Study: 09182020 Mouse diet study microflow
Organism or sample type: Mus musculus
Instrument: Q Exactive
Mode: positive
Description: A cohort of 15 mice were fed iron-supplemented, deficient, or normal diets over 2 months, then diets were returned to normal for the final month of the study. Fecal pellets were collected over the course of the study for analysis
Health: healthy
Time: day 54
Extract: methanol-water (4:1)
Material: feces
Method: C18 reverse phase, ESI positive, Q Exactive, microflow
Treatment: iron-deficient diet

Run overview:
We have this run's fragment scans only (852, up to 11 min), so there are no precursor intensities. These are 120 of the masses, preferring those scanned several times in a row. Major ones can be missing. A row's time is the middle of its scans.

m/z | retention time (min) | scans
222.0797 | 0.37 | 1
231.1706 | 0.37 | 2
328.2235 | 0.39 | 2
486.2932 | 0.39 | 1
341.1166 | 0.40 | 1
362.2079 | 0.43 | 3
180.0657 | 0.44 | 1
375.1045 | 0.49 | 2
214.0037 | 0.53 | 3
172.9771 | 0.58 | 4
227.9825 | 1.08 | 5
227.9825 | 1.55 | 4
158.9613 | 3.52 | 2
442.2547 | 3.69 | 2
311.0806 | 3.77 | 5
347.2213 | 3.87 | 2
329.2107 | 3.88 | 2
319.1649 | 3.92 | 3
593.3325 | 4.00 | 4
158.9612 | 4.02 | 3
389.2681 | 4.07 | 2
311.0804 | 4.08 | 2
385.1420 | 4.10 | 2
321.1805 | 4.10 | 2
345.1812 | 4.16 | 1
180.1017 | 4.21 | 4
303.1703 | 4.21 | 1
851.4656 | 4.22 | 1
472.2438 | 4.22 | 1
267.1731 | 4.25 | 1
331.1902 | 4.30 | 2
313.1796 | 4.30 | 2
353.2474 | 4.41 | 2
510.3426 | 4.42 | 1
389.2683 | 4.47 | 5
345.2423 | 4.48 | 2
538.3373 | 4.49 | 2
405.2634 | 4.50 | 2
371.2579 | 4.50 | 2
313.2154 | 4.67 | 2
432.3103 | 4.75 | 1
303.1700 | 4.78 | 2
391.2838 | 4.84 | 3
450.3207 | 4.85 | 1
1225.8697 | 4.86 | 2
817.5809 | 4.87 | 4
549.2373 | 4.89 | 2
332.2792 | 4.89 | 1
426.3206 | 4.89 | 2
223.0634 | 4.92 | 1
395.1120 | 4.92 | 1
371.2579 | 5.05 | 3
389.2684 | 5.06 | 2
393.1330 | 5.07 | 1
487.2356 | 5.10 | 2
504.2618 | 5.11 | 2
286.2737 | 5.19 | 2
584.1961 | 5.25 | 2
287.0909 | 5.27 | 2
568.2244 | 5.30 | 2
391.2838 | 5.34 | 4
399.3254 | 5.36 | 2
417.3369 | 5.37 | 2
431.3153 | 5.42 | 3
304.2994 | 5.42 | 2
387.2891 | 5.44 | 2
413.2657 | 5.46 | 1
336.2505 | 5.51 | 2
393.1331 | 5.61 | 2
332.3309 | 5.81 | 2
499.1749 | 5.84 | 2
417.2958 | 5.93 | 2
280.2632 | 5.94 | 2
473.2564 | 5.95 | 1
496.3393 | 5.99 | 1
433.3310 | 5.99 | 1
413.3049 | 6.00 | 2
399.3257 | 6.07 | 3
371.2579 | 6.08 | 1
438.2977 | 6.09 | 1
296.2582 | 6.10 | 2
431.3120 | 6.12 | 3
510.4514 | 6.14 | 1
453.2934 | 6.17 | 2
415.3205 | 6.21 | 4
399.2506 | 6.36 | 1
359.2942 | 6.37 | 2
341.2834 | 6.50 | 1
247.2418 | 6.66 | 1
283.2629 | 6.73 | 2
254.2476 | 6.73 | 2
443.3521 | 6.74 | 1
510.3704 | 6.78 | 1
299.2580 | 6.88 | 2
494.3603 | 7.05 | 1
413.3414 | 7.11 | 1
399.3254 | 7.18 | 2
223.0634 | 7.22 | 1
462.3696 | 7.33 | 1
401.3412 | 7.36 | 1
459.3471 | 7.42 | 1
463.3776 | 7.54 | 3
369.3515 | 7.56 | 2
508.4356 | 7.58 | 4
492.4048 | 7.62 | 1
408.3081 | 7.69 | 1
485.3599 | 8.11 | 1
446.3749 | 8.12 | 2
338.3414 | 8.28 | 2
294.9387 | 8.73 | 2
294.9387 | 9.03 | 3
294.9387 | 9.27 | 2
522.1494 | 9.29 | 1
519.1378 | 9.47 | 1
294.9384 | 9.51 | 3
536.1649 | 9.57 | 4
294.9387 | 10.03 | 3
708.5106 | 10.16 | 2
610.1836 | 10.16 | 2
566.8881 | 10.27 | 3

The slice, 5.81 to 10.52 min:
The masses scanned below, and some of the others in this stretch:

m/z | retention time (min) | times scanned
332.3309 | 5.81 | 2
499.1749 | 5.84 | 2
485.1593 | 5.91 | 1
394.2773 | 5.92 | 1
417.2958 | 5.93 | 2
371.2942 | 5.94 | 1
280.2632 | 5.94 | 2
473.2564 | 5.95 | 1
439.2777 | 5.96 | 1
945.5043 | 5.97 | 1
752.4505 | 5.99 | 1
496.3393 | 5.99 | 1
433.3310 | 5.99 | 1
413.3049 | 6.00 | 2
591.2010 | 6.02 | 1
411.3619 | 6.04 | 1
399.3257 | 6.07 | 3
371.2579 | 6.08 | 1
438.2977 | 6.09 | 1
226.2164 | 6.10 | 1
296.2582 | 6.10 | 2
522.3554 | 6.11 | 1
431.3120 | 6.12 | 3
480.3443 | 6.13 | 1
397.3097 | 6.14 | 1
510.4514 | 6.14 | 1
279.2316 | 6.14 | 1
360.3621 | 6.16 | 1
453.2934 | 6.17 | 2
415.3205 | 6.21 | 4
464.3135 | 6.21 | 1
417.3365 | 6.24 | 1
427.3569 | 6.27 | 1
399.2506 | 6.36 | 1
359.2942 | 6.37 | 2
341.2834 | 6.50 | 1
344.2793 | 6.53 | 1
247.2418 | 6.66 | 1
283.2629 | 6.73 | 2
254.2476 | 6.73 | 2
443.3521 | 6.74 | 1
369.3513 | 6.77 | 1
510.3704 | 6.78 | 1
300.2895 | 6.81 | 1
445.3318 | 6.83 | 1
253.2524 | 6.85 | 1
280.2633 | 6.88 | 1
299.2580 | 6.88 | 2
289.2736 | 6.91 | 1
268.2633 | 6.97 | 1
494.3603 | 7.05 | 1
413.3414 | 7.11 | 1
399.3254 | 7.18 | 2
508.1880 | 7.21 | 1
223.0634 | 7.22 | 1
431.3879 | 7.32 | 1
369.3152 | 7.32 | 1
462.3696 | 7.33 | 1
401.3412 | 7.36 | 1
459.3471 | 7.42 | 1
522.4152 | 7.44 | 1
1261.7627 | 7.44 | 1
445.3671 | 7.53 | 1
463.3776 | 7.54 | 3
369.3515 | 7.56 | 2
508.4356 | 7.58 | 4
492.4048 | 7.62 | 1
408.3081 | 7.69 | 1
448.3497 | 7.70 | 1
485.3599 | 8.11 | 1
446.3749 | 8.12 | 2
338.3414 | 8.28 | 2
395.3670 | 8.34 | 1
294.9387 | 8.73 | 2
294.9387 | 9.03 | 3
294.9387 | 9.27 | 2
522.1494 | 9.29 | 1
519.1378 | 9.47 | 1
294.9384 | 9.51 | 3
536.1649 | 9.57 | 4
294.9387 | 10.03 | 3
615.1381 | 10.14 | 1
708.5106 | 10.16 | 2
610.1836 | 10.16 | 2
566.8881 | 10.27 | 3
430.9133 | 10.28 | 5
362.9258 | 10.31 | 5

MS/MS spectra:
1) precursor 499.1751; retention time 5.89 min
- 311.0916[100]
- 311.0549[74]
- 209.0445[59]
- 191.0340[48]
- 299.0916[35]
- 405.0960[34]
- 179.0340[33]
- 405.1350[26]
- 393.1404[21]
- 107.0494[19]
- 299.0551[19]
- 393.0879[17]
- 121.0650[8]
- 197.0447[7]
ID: C30H27O7+; most likely C30H26O7 as [M+H]+. No structure assigned.
Peak assignments:
  107.0494 = C7H7O+
  121.0650 = C8H9O+
  179.0340 = C9H7O4+
  191.0340 = C10H7O4+
  197.0447 = C9H9O5+
  209.0445 = C10H9O5+
  299.0551 = C16H11O6+
  299.0916 = C17H15O5+
  311.0549 = C17H11O6+
  311.0916 = C18H15O5+
  405.0960 = C23H17O7+ loss of C7H10
  405.1350 = C24H21O6+ loss of C6H6O
Candidates for C30H26O7 [M+H]+, with the chance of each:
  COc1c(Cc2ccccc2O)c(O)c(Cc2ccccc2O)c2c1C(=O)CC(c1ccc(O)cc1)O2 (in silico) (7%)
  COc1c(Cc2ccccc2O)c(O)c2c(c1Cc1ccccc1O)OC(c1ccc(O)cc1)CC2=O (in silico) (6%)
  something else (87%)

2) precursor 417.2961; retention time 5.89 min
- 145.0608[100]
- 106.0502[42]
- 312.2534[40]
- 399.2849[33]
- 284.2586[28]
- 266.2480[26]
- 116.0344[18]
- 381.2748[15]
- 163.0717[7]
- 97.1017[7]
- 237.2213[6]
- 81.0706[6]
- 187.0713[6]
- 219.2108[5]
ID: C21H41N2O6+; most likely C21H40N2O6 as [M+H]+. No structure assigned. Likely class: Carboxylic acids and derivatives.
Peak assignments:
  81.0706 = C6H9+
  97.1017 = C7H13+
  106.0502 = C3H8NO3+
  116.0344 = C4H6NO3+
  145.0608 = C5H9N2O3+
  163.0717 = C5H11N2O4+
  187.0713 = C7H11N2O4+
  219.2108 = C16H27+
  237.2213 = C16H29O+
  266.2480 = C17H32NO+
  284.2586 = C17H34NO2+
  312.2534 = C18H34NO3+
  381.2748 = C21H37N2O4+ loss of 2 H2O
  399.2849 = C21H39N2O5+ loss of H2O
Candidates for C21H40N2O6 [M+H]+, with the chance of each:
  CCCCCCCCCCCCCC(O)CC(=O)NCC(=O)NC(CO)C(=O)O (in silico) (15%)
  CC(C)CCCCCCCCCCC(O)CC(=O)NCC(=O)NC(CO)C(=O)O (in silico) (6%)
  something else (79%)

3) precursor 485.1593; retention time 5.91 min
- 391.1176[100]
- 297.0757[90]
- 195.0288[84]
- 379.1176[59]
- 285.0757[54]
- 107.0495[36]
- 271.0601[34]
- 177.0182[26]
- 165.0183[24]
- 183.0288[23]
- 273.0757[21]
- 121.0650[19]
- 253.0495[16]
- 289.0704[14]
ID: C29H25O7+; most likely C29H24O7 as [M+H]+. No structure assigned. Likely class: Diarylheptanoids.
Peak assignments:
  107.0495 = C7H7O+
  121.0650 = C8H9O+
  165.0183 = C8H5O4+
  177.0182 = C9H5O4+
  183.0288 = C8H7O5+
  195.0288 = C9H7O5+
  253.0495 = C15H9O4+
  271.0601 = C15H11O5+
  273.0757 = C15H13O5+
  285.0757 = C16H13O5+
  289.0704 = C15H13O6+
  297.0757 = C17H13O5+
  379.1176 = C22H19O6+
  391.1176 = C23H19O6+ loss of C6H6O

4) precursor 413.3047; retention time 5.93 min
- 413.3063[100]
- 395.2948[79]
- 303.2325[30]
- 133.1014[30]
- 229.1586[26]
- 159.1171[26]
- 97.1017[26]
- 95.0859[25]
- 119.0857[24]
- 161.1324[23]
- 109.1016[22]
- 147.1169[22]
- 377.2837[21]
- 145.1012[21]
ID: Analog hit: 3-Dehydrocholic acid | CC(CCC(=O)O)C1CCC2C3C(O)CC4CC(=O)CCC4(C)C3CC(O)C12C | [M+H-2H2O]+ | delta +42.0470 | +C3H6. Ion formula C27H41O3+. The link is tentative.
Peak assignments:
  95.0859 = C7H11+
  109.1016 = C8H13+
  119.0857 = C9H11+
  133.1014 = C10H13+
  145.1012 = C11H13+
  147.1169 = C11H15+
  159.1171 = C12H15+
  161.1324 = C12H17+
  229.1586 = C16H21O+
  303.2325 = C20H31O2+
  377.2837 = C27H37O+ loss of 2 H2O
  395.2948 = C27H39O2+ loss of H2O
  413.3063 = C27H41O3+ (precursor)

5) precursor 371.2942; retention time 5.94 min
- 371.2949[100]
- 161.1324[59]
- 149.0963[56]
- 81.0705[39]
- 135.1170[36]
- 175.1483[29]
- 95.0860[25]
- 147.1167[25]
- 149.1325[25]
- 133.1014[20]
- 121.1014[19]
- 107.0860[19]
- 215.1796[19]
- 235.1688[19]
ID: The ion is C25H39O2+. Likely class: Steroids and steroid derivatives.
Peak assignments:
  81.0705 = C6H9+
  95.0860 = C7H11+
  107.0860 = C8H11+
  121.1014 = C9H13+
  133.1014 = C10H13+
  135.1170 = C10H15+
  147.1167 = C11H15+
  149.0963 = C10H13O+
  149.1325 = C11H17+
  161.1324 = C12H17+
  175.1483 = C13H19+
  215.1796 = C16H23+
  235.1688 = C15H23O2+
  371.2949 = C25H39O2+ (precursor)

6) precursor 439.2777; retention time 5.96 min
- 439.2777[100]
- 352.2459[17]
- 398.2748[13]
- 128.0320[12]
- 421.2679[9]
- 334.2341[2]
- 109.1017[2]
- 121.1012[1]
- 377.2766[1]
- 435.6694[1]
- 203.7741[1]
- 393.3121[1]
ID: Elutes with scan 2, and the two masses fit one molecule, C21H40N2O6, as [M+H]+ there and [M+Na]+ here. So this ion is probably C21H40N2NaO6+.
Peak assignments:
  109.1017 = C8H13+
  121.1012 = C9H13+
  128.0320 = C3H7NNaO3+
  352.2459 = C18H35NNaO4+ loss of C3H5NO2
  377.2766 = C20H38N2NaO3+ loss of CH2O3
  421.2679 = C21H38N2NaO5+ loss of H2O
  439.2777 = C21H40N2NaO6+ (precursor)

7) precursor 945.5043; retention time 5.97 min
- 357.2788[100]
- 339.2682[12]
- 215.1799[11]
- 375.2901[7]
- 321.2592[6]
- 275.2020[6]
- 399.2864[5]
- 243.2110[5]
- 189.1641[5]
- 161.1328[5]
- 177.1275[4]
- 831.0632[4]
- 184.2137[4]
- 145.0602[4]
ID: Level 3: C24H40O7S | [2M+H]+ | C1CC2CC(OS(=O)(=O)O)CCC2(C)C2CC(O)C3(C)C(C(C)CCC(=O)O)CCC3C12 or isomer.
Peak assignments:
  161.1328 = C12H17+
  189.1641 = C14H21+
  215.1799 = C16H23+
  243.2110 = C18H27+
  339.2682 = C24H35O+
  357.2788 = C24H37O2+
  375.2901 = C24H39O3+

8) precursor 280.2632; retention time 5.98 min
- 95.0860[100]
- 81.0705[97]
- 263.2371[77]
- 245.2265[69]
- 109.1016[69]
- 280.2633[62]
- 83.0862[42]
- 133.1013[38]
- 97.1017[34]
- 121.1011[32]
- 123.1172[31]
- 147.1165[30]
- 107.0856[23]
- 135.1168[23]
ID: The ion is C18H34NO+.
Peak assignments:
  81.0705 = C6H9+
  83.0862 = C6H11+
  95.0860 = C7H11+
  97.1017 = C7H13+
  107.0856 = C8H11+
  109.1016 = C8H13+
  121.1011 = C9H13+
  123.1172 = C9H15+
  133.1013 = C10H13+
  135.1168 = C10H15+
  147.1165 = C11H15+
  245.2265 = C18H29+ loss of H2O + NH3
  263.2371 = C18H31O+ loss of NH3
  280.2633 = C18H34NO+ (precursor)

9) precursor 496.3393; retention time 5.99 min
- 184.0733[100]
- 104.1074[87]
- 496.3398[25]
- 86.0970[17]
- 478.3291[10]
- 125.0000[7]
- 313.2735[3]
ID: Fragments are those of a lysophosphatidylcholine. Mass fits LPC 16:0, C24H50NO7P, as [M+H]+. The spectrum gives chain length, not branching or attachment site.
Peak assignments:
  86.0970 = C5H12N+
  104.1074 = C5H14NO+
  125.0000 = C2H6O4P+
  184.0733 = C5H15NO4P+
  478.3291 = C24H49NO6P+ loss of H2O
  496.3398 = C24H51NO7P+ (precursor)

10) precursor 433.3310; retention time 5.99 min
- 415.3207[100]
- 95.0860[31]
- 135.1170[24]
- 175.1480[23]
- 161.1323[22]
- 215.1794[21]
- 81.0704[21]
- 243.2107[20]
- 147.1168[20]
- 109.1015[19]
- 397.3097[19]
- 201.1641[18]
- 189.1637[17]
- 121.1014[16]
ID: The ion is C27H45O4+.
Peak assignments:
  81.0704 = C6H9+
  95.0860 = C7H11+
  109.1015 = C8H13+
  121.1014 = C9H13+
  135.1170 = C10H15+
  147.1168 = C11H15+
  161.1323 = C12H17+
  175.1480 = C13H19+
  189.1637 = C14H21+
  201.1641 = C15H21+
  215.1794 = C16H23+
  243.2107 = C18H27+
  397.3097 = C27H41O2+ loss of 2 H2O
  415.3207 = C27H43O3+ loss of H2O

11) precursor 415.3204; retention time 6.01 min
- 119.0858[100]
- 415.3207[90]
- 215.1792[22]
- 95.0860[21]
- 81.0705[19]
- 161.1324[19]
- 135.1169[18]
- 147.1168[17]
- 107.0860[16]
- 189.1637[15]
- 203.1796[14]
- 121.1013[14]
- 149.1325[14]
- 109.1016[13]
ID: The ion is C27H43O3+.
Peak assignments:
  81.0705 = C6H9+
  95.0860 = C7H11+
  107.0860 = C8H11+
  109.1016 = C8H13+
  119.0858 = C9H11+
  121.1013 = C9H13+
  135.1169 = C10H15+
  147.1168 = C11H15+
  149.1325 = C11H17+
  161.1324 = C12H17+
  189.1637 = C14H21+
  203.1796 = C15H23+
  215.1792 = C16H23+
  415.3207 = C27H43O3+ (precursor)

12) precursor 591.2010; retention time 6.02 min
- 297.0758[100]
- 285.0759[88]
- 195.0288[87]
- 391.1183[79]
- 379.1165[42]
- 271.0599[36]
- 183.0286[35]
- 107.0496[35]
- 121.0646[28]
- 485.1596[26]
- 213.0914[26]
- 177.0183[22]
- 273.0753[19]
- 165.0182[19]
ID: C36H31O8+; most likely C36H30O8 as [M+H]+. No structure assigned.
Peak assignments:
  107.0496 = C7H7O+
  121.0646 = C8H9O+
  165.0182 = C8H5O4+
  177.0183 = C9H5O4+
  183.0286 = C8H7O5+
  195.0288 = C9H7O5+
  213.0914 = C14H13O2+
  271.0599 = C15H11O5+
  273.0753 = C15H13O5+
  285.0759 = C16H13O5+
  297.0758 = C17H13O5+
  391.1183 = C23H19O6+
  485.1596 = C29H25O7+

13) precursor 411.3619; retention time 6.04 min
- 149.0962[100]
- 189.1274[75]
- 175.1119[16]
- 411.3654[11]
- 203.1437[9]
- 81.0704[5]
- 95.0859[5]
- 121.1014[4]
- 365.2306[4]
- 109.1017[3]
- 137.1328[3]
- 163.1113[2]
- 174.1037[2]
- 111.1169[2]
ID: The ion is C29H47O+. Likely class: Prenol lipids.
Peak assignments:
  81.0704 = C6H9+
  95.0859 = C7H11+
  149.0962 = C10H13O+
  175.1119 = C12H15O+
  189.1274 = C13H17O+
  203.1437 = C14H19O+
  411.3654 = C29H47O+ (precursor)

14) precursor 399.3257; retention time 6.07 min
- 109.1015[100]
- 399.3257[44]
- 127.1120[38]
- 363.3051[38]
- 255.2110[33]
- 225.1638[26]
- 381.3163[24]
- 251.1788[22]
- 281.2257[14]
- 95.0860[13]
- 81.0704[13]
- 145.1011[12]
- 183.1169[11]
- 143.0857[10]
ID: The ion is C27H43O2+.
Peak assignments:
  81.0704 = C6H9+
  95.0860 = C7H11+
  109.1015 = C8H13+
  127.1120 = C8H15O+
  143.0857 = C11H11+
  145.1011 = C11H13+
  183.1169 = C14H15+
  225.1638 = C17H21+
  255.2110 = C19H27+
  363.3051 = C27H39+ loss of 2 H2O
  381.3163 = C27H41O+ loss of H2O
  399.3257 = C27H43O2+ (precursor)
Candidates, with the chance of each:
  CC(CCC1OC1(C)C)C1CCC2C3=CC=C4CC(O)CCC4(C)C3CCC21C as [M+H]+ (6%)
  CC(C)CCC(O)C(C)(O)C1CCC2C3=CC=C4CC(O)CCC4(C)C3CCC21C as [M+H-H2O]+ (5%)
  something else (89%)

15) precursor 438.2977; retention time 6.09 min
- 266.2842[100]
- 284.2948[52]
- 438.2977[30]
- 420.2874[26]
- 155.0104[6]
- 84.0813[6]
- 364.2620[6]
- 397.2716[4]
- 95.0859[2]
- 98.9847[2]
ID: Lipid LPE O-16:1 (C21H44NO6P, [M+H]+), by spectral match. Double-bond position and branching are not determined.
Peak assignments:
  84.0813 = C5H10N+
  95.0859 = C7H11+
  98.9847 = H4O4P+
  155.0104 = C3H8O5P+
  266.2842 = C18H36N+
  284.2948 = C18H38NO+
  364.2620 = C18H39NO4P+ loss of C3H6O2
  420.2874 = C21H43NO5P+ loss of H2O
  438.2977 = C21H45NO6P+ (precursor)

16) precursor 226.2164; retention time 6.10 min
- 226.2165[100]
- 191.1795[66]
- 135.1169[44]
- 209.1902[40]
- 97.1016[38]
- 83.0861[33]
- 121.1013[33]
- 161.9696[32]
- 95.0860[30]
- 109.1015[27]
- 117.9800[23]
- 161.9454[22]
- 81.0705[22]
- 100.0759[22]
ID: The ion is C14H28NO+.
Peak assignments:
  81.0705 = C6H9+
  83.0861 = C6H11+
  95.0860 = C7H11+
  97.1016 = C7H13+
  100.0759 = C5H10NO+
  109.1015 = C8H13+
  121.1013 = C9H13+
  191.1795 = C14H23+ loss of H2O + NH3
  209.1902 = C14H25O+ loss of NH3
  226.2165 = C14H28NO+ (precursor)

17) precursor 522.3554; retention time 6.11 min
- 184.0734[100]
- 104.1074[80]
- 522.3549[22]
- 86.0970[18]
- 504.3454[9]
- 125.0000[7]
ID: lysophosphatidylcholine; LPC 18:1; C26H52NO7P; [M+H]+. Double-bond position and branching are not determined.
Peak assignments:
  86.0970 = C5H12N+
  104.1074 = C5H14NO+
  125.0000 = C2H6O4P+
  184.0734 = C5H15NO4P+
  504.3454 = C26H51NO6P+ loss of H2O
  522.3549 = C26H53NO7P+ (precursor)

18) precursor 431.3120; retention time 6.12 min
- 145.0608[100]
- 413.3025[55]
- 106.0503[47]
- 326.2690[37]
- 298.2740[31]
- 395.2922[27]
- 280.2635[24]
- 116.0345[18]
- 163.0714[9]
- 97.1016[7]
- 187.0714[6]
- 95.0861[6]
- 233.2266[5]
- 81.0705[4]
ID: C22H43N2O6+; most likely C22H42N2O6 as [M+H]+. No structure assigned. Likely class: Carboxylic acids and derivatives.
Peak assignments:
  81.0705 = C6H9+
  95.0861 = C7H11+
  97.1016 = C7H13+
  106.0503 = C3H8NO3+
  116.0345 = C4H6NO3+
  145.0608 = C5H9N2O3+
  163.0714 = C5H11N2O4+
  187.0714 = C7H11N2O4+
  233.2266 = C17H29+
  280.2635 = C18H34NO+
  298.2740 = C18H36NO2+
  326.2690 = C19H36NO3+
  395.2922 = C22H39N2O4+ loss of 2 H2O
  413.3025 = C22H41N2O5+ loss of H2O

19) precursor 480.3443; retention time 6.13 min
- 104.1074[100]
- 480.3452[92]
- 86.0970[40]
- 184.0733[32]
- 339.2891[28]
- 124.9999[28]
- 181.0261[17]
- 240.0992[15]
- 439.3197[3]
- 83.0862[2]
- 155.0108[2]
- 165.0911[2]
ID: C24H51NO6P+; most likely C24H50NO6P as [M+H]+. No structure assigned. Likely class: Glycerophospholipids.
Peak assignments:
  86.0970 = C5H12N+
  104.1074 = C5H14NO+
  124.9999 = C2H6O4P+
  181.0261 = C5H10O5P+
  184.0733 = C5H15NO4P+
  240.0992 = C8H19NO5P+
  339.2891 = C21H39O3+
  480.3452 = C24H51NO6P+ (precursor)

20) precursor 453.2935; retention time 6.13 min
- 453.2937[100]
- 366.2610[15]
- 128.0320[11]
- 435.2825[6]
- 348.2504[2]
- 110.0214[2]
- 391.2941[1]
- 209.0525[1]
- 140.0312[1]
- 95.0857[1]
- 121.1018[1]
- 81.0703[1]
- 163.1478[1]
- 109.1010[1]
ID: Appears at about the same time as scan 18, and together they fit one molecule, C22H42N2O6, as [M+H]+ there and [M+Na]+ here. That would make the ion C22H42N2NaO6+.
Peak assignments:
  95.0857 = C7H11+
  110.0214 = C3H5NNaO2+
  121.1018 = C9H13+
  128.0320 = C3H7NNaO3+
  140.0312 = C4H7NNaO3+
  348.2504 = C19H35NNaO3+
  366.2610 = C19H37NNaO4+ loss of C3H5NO2
  391.2941 = C21H40N2NaO3+ loss of CH2O3
  435.2825 = C22H40N2NaO5+ loss of H2O
  453.2937 = C22H42N2NaO6+ (precursor)
Candidates for C22H42N2O6 [M+Na]+, with the chance of each:
  N-3-hydroxy-13-methyl-hexadecanoyl glycyl-serine, CC(C)CCCCCCCCCCCC(O)CC(=O)NCC(=O)NC(CO)C(=O)O (44%)
  CCCCCCCCCCCCCCC(O)CC(=O)NCC(=O)NC(CO)C(=O)O (in silico) (5%)
  something else (51%)

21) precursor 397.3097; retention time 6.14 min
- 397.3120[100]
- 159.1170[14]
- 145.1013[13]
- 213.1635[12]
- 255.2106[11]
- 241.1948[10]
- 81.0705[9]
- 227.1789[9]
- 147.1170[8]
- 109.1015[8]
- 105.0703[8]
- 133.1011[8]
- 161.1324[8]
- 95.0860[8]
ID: The ion is C27H41O2+. Likely class: Steroids and steroid derivatives.
Peak assignments:
  81.0705 = C6H9+
  95.0860 = C7H11+
  105.0703 = C8H9+
  109.1015 = C8H13+
  133.1011 = C10H13+
  145.1013 = C11H13+
  147.1170 = C11H15+
  159.1170 = C12H15+
  161.1324 = C12H17+
  213.1635 = C16H21+
  227.1789 = C17H23+
  241.1948 = C18H25+
  255.2106 = C19H27+
  397.3120 = C27H41O2+ (precursor)

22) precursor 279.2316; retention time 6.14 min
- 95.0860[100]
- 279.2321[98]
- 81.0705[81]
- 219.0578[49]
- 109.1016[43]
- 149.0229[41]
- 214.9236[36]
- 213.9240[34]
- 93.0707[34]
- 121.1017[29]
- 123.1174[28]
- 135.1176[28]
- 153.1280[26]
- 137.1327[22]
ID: The ion is C18H31O2+.
Peak assignments:
  81.0705 = C6H9+
  93.0707 = C7H9+
  95.0860 = C7H11+
  109.1016 = C8H13+
  121.1017 = C9H13+
  123.1174 = C9H15+
  135.1176 = C10H15+
  137.1327 = C10H17+
  153.1280 = C10H17O+
  279.2321 = C18H31O2+ (precursor)

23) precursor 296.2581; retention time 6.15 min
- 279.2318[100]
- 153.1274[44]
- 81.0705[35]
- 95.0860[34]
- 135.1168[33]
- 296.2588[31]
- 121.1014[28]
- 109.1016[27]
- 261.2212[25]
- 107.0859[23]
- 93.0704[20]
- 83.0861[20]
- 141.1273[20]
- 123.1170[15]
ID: The ion is C18H34NO2+.
Peak assignments:
  81.0705 = C6H9+
  83.0861 = C6H11+
  93.0704 = C7H9+
  95.0860 = C7H11+
  107.0859 = C8H11+
  109.1016 = C8H13+
  121.1014 = C9H13+
  123.1170 = C9H15+
  135.1168 = C10H15+
  141.1273 = C9H17O+
  153.1274 = C10H17O+
  261.2212 = C18H29O+ loss of H2O + NH3
  279.2318 = C18H31O2+ loss of NH3
  296.2588 = C18H34NO2+ (precursor)

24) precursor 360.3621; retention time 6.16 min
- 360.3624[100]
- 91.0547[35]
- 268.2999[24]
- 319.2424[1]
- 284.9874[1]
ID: The ion is C25H46N+.
Peak assignments:
  91.0547 = C7H7+
  268.2999 = C18H38N+ loss of C7H8
  360.3624 = C25H46N+ (precursor)

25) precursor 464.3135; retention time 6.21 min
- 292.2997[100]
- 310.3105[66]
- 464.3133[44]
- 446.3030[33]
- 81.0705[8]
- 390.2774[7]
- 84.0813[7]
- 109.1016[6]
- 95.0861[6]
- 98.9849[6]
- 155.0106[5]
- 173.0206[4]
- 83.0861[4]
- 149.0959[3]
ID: C23H47NO6P+; most likely C23H46NO6P as [M+H]+. No structure assigned.
Peak assignments:
  81.0705 = C6H9+
  84.0813 = C5H10N+
  95.0861 = C7H11+
  98.9849 = H4O4P+
  109.1016 = C8H13+
  155.0106 = C3H8O5P+
  173.0206 = C3H10O6P+
  292.2997 = C20H38N+
  310.3105 = C20H40NO+
  390.2774 = C20H41NO4P+ loss of C3H6O2
  446.3030 = C23H45NO5P+ loss of H2O
  464.3133 = C23H47NO6P+ (precursor)
Candidates for C23H46NO6P [M+H]+, with the chance of each:
  CCCCCC=CCC=CCCCCCCCCNCCOP(=O)(O)OCC(O)CO (in silico) (13%)
  something else (87%)

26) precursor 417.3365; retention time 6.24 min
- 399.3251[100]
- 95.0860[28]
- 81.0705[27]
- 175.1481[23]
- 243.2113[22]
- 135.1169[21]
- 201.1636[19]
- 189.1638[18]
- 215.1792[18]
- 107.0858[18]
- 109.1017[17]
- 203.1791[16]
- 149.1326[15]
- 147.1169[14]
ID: The ion is C27H45O3+. Likely class: Steroids and steroid derivatives.
Peak assignments:
  81.0705 = C6H9+
  95.0860 = C7H11+
  107.0858 = C8H11+
  109.1017 = C8H13+
  135.1169 = C10H15+
  147.1169 = C11H15+
  149.1326 = C11H17+
  175.1481 = C13H19+
  189.1638 = C14H21+
  201.1636 = C15H21+
  203.1791 = C15H23+
  215.1792 = C16H23+
  243.2113 = C18H27+
  399.3251 = C27H43O2+ loss of H2O
Candidates, with the chance of each:
  3beta,7beta-Dihydroxy-5beta-cholestan-26-oic acid, CC(CCCC(C)C1CCC2C3C(O)CC4CC(O)CCC4(C)C3CCC12C)C(=O)O as [M+H-H2O]+ (12%)
  3beta,12alpha-Dihydroxy-5beta-cholestan-26-oic acid, CC(CCCC(C)C1CCC2C3CCC4CC(O)CCC4(C)C3CC(O)C12C)C(=O)O as [M+H-H2O]+ (5%)
  3-hydroxy-5-cholestenoic acid, CC(CCCC(C)C1CCC2C3CC=C4CC(O)CCC4(C)C3CCC12C)C(=O)O as [M+H]+ (4%)
  something else (79%)

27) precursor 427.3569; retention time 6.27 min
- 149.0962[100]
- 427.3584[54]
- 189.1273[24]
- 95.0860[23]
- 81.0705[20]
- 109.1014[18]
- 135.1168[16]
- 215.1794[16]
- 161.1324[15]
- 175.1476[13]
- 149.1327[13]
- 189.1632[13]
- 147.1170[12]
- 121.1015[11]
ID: The ion is C29H47O2+.
Peak assignments:
  81.0705 = C6H9+
  95.0860 = C7H11+
  109.1014 = C8H13+
  121.1015 = C9H13+
  135.1168 = C10H15+
  147.1170 = C11H15+
  149.0962 = C10H13O+
  149.1327 = C11H17+
  161.1324 = C12H17+
  175.1476 = C13H19+
  189.1273 = C13H17O+
  189.1632 = C14H21+
  215.1794 = C16H23+
  427.3584 = C29H47O2+ (precursor)

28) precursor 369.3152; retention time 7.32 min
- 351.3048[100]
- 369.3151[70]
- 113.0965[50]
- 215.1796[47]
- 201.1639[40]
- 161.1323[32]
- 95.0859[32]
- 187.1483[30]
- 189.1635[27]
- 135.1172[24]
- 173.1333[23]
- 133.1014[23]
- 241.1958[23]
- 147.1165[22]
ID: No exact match. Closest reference: Lithocholic acid, CC(CCC(=O)O)C1CCC2C3CCC4CC(O)CCC4(C)C3CCC12C ([M+H-2H2O]+ 341.2839), shifted by +28.0313 (+C2H4). That gives C26H41O+. The link is tentative.
Peak assignments:
  95.0859 = C7H11+
  113.0965 = C7H13O+
  133.1014 = C10H13+
  135.1172 = C10H15+
  147.1165 = C11H15+
  161.1323 = C12H17+
  173.1333 = C13H17+
  187.1483 = C14H19+
  189.1635 = C14H21+
  201.1639 = C15H21+
  215.1796 = C16H23+
  241.1958 = C18H25+
  351.3048 = C26H39+ loss of H2O
  369.3151 = C26H41O+ (precursor)

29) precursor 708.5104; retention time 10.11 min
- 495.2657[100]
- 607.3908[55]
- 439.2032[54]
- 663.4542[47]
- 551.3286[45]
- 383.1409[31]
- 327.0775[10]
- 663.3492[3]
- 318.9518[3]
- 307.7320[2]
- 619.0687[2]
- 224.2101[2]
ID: Losses from the precursor: C2H7N to 663.4542. Formula candidates: C44H71NO4P+ 0.14.

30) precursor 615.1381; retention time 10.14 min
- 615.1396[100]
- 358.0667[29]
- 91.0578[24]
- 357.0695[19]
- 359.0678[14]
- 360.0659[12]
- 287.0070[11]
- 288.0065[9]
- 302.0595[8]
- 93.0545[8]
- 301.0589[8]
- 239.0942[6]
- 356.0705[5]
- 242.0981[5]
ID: Fragments with one fitting formula: 93.0545 C3H9O3+.

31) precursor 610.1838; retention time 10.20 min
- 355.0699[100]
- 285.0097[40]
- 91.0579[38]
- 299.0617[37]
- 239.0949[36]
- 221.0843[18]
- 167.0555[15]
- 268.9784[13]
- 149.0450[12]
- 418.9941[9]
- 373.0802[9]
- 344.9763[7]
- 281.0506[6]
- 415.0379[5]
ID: Likely siloxane background ion.

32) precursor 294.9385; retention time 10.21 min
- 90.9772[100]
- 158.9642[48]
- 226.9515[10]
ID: Likely salt cluster ion.

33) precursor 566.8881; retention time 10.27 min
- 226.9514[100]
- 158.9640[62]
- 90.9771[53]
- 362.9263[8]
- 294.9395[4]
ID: Likely salt cluster ion.

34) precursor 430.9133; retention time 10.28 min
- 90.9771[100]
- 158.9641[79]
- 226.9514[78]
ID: Likely salt cluster ion.

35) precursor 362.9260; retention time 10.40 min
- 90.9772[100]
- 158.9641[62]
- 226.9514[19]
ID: Likely salt cluster ion.

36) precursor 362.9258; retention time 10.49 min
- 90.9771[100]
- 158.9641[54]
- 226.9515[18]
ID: Likely salt cluster ion.

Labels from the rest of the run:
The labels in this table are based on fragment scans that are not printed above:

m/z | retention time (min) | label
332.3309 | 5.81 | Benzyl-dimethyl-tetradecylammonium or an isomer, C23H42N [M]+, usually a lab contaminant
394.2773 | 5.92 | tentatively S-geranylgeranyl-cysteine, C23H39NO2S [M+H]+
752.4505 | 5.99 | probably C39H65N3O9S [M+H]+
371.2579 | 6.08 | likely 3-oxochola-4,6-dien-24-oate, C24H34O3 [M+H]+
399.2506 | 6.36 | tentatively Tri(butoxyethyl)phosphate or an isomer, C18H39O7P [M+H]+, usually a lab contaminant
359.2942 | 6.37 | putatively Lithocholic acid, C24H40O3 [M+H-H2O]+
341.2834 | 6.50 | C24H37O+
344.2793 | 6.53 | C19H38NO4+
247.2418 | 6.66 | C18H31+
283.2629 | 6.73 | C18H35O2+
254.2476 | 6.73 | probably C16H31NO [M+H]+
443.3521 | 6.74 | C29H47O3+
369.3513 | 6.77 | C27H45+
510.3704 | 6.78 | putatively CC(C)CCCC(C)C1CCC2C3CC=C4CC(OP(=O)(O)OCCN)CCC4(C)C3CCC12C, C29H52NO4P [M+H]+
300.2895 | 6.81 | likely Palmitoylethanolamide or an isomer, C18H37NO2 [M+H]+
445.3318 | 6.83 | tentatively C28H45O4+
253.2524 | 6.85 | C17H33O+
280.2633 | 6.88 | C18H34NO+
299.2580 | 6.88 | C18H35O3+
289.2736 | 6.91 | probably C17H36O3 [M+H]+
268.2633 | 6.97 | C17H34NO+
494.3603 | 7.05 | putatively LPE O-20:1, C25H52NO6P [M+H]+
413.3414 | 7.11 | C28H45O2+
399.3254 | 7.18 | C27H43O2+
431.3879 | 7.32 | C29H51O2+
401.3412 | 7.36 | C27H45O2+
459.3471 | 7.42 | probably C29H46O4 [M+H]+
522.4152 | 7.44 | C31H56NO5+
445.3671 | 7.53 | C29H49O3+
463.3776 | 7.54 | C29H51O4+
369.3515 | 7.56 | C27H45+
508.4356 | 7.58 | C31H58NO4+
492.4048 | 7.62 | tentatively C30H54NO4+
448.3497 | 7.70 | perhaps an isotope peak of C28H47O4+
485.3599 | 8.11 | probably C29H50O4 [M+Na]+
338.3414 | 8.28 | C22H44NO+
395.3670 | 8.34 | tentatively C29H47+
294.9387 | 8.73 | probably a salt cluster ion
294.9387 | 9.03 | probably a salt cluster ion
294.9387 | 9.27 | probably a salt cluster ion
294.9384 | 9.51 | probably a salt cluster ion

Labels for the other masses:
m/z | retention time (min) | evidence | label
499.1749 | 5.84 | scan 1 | probably C30H26O7 [M+H]+
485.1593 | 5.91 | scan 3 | probably C29H24O7 [M+H]+
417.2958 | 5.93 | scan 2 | probably C21H40N2O6 [M+H]+
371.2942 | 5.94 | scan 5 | C25H39O2+
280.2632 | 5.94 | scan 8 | C18H34NO+
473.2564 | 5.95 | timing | probably [M+H]+ of the molecule that gives 945.5043 (C24H40O7S)
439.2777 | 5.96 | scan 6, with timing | probably [M+Na]+ of the molecule that gives 417.2958 (C21H40N2O6)
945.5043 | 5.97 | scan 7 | tentatively CC(CCC(=O)O)C1CCC2C3CCC4CC(OS(=O)(=O)O)CCC4(C)C3CC(O)C12C or an isomer, C24H40O7S [2M+H]+
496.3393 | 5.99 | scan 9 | LPC 16:0, C24H50NO7P [M+H]+
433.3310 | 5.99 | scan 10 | C27H45O4+
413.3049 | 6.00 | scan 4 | C27H41O3+
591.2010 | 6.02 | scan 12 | probably C36H30O8 [M+H]+
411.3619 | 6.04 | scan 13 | C29H47O+
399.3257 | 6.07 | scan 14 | C27H43O2+
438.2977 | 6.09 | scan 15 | putatively LPE O-16:1, C21H44NO6P [M+H]+
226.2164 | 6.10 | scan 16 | C14H28NO+
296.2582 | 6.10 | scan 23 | C18H34NO2+
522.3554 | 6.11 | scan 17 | LPC 18:1, C26H52NO7P [M+H]+
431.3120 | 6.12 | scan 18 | probably C22H42N2O6 [M+H]+
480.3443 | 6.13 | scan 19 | probably C24H50NO6P [M+H]+
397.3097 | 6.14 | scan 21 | C27H41O2+
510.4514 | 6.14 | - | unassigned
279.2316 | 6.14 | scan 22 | C18H31O2+
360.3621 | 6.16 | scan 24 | C25H46N+
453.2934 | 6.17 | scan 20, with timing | probably [M+Na]+ of the molecule that gives 431.3120 (C22H42N2O6)
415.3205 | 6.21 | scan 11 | C27H43O3+
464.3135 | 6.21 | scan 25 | probably C23H46NO6P [M+H]+
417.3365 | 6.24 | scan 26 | C27H45O3+
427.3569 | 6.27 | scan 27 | C29H47O2+
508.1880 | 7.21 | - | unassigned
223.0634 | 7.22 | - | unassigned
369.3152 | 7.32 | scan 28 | C26H41O+
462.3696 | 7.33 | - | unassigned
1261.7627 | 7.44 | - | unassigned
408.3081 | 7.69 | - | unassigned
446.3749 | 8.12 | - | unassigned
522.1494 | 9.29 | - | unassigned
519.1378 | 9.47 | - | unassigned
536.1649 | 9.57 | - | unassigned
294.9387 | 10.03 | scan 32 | probably a salt cluster ion
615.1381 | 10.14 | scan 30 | unassigned
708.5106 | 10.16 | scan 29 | unassigned
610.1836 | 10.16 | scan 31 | probably a siloxane background ion
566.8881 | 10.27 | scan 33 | probably a salt cluster ion
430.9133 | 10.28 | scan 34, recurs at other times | probably a salt cluster ion (perhaps background, or a peak's tail)
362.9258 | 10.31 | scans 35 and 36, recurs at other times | probably a salt cluster ion (perhaps background, or a peak's tail)

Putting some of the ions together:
- At 5.93 min, 2 masses probably come from one molecule, C21H40N2O6: 417.2958 [M+H]+ and 439.2777 [M+Na]+.
- At 5.97 min, 2 masses probably come from one molecule, tentatively CC(CCC(=O)O)C1CCC2C3CCC4CC(OS(=O)(=O)O)CCC4(C)C3CC(O)C12C or an isomer (C24H40O7S): 945.5043 [2M+H]+ and 473.2564 [M+H]+.
- At 6.12 min, 2 masses probably come from one molecule, C22H42N2O6: 431.3120 [M+H]+ and 453.2934 [M+Na]+.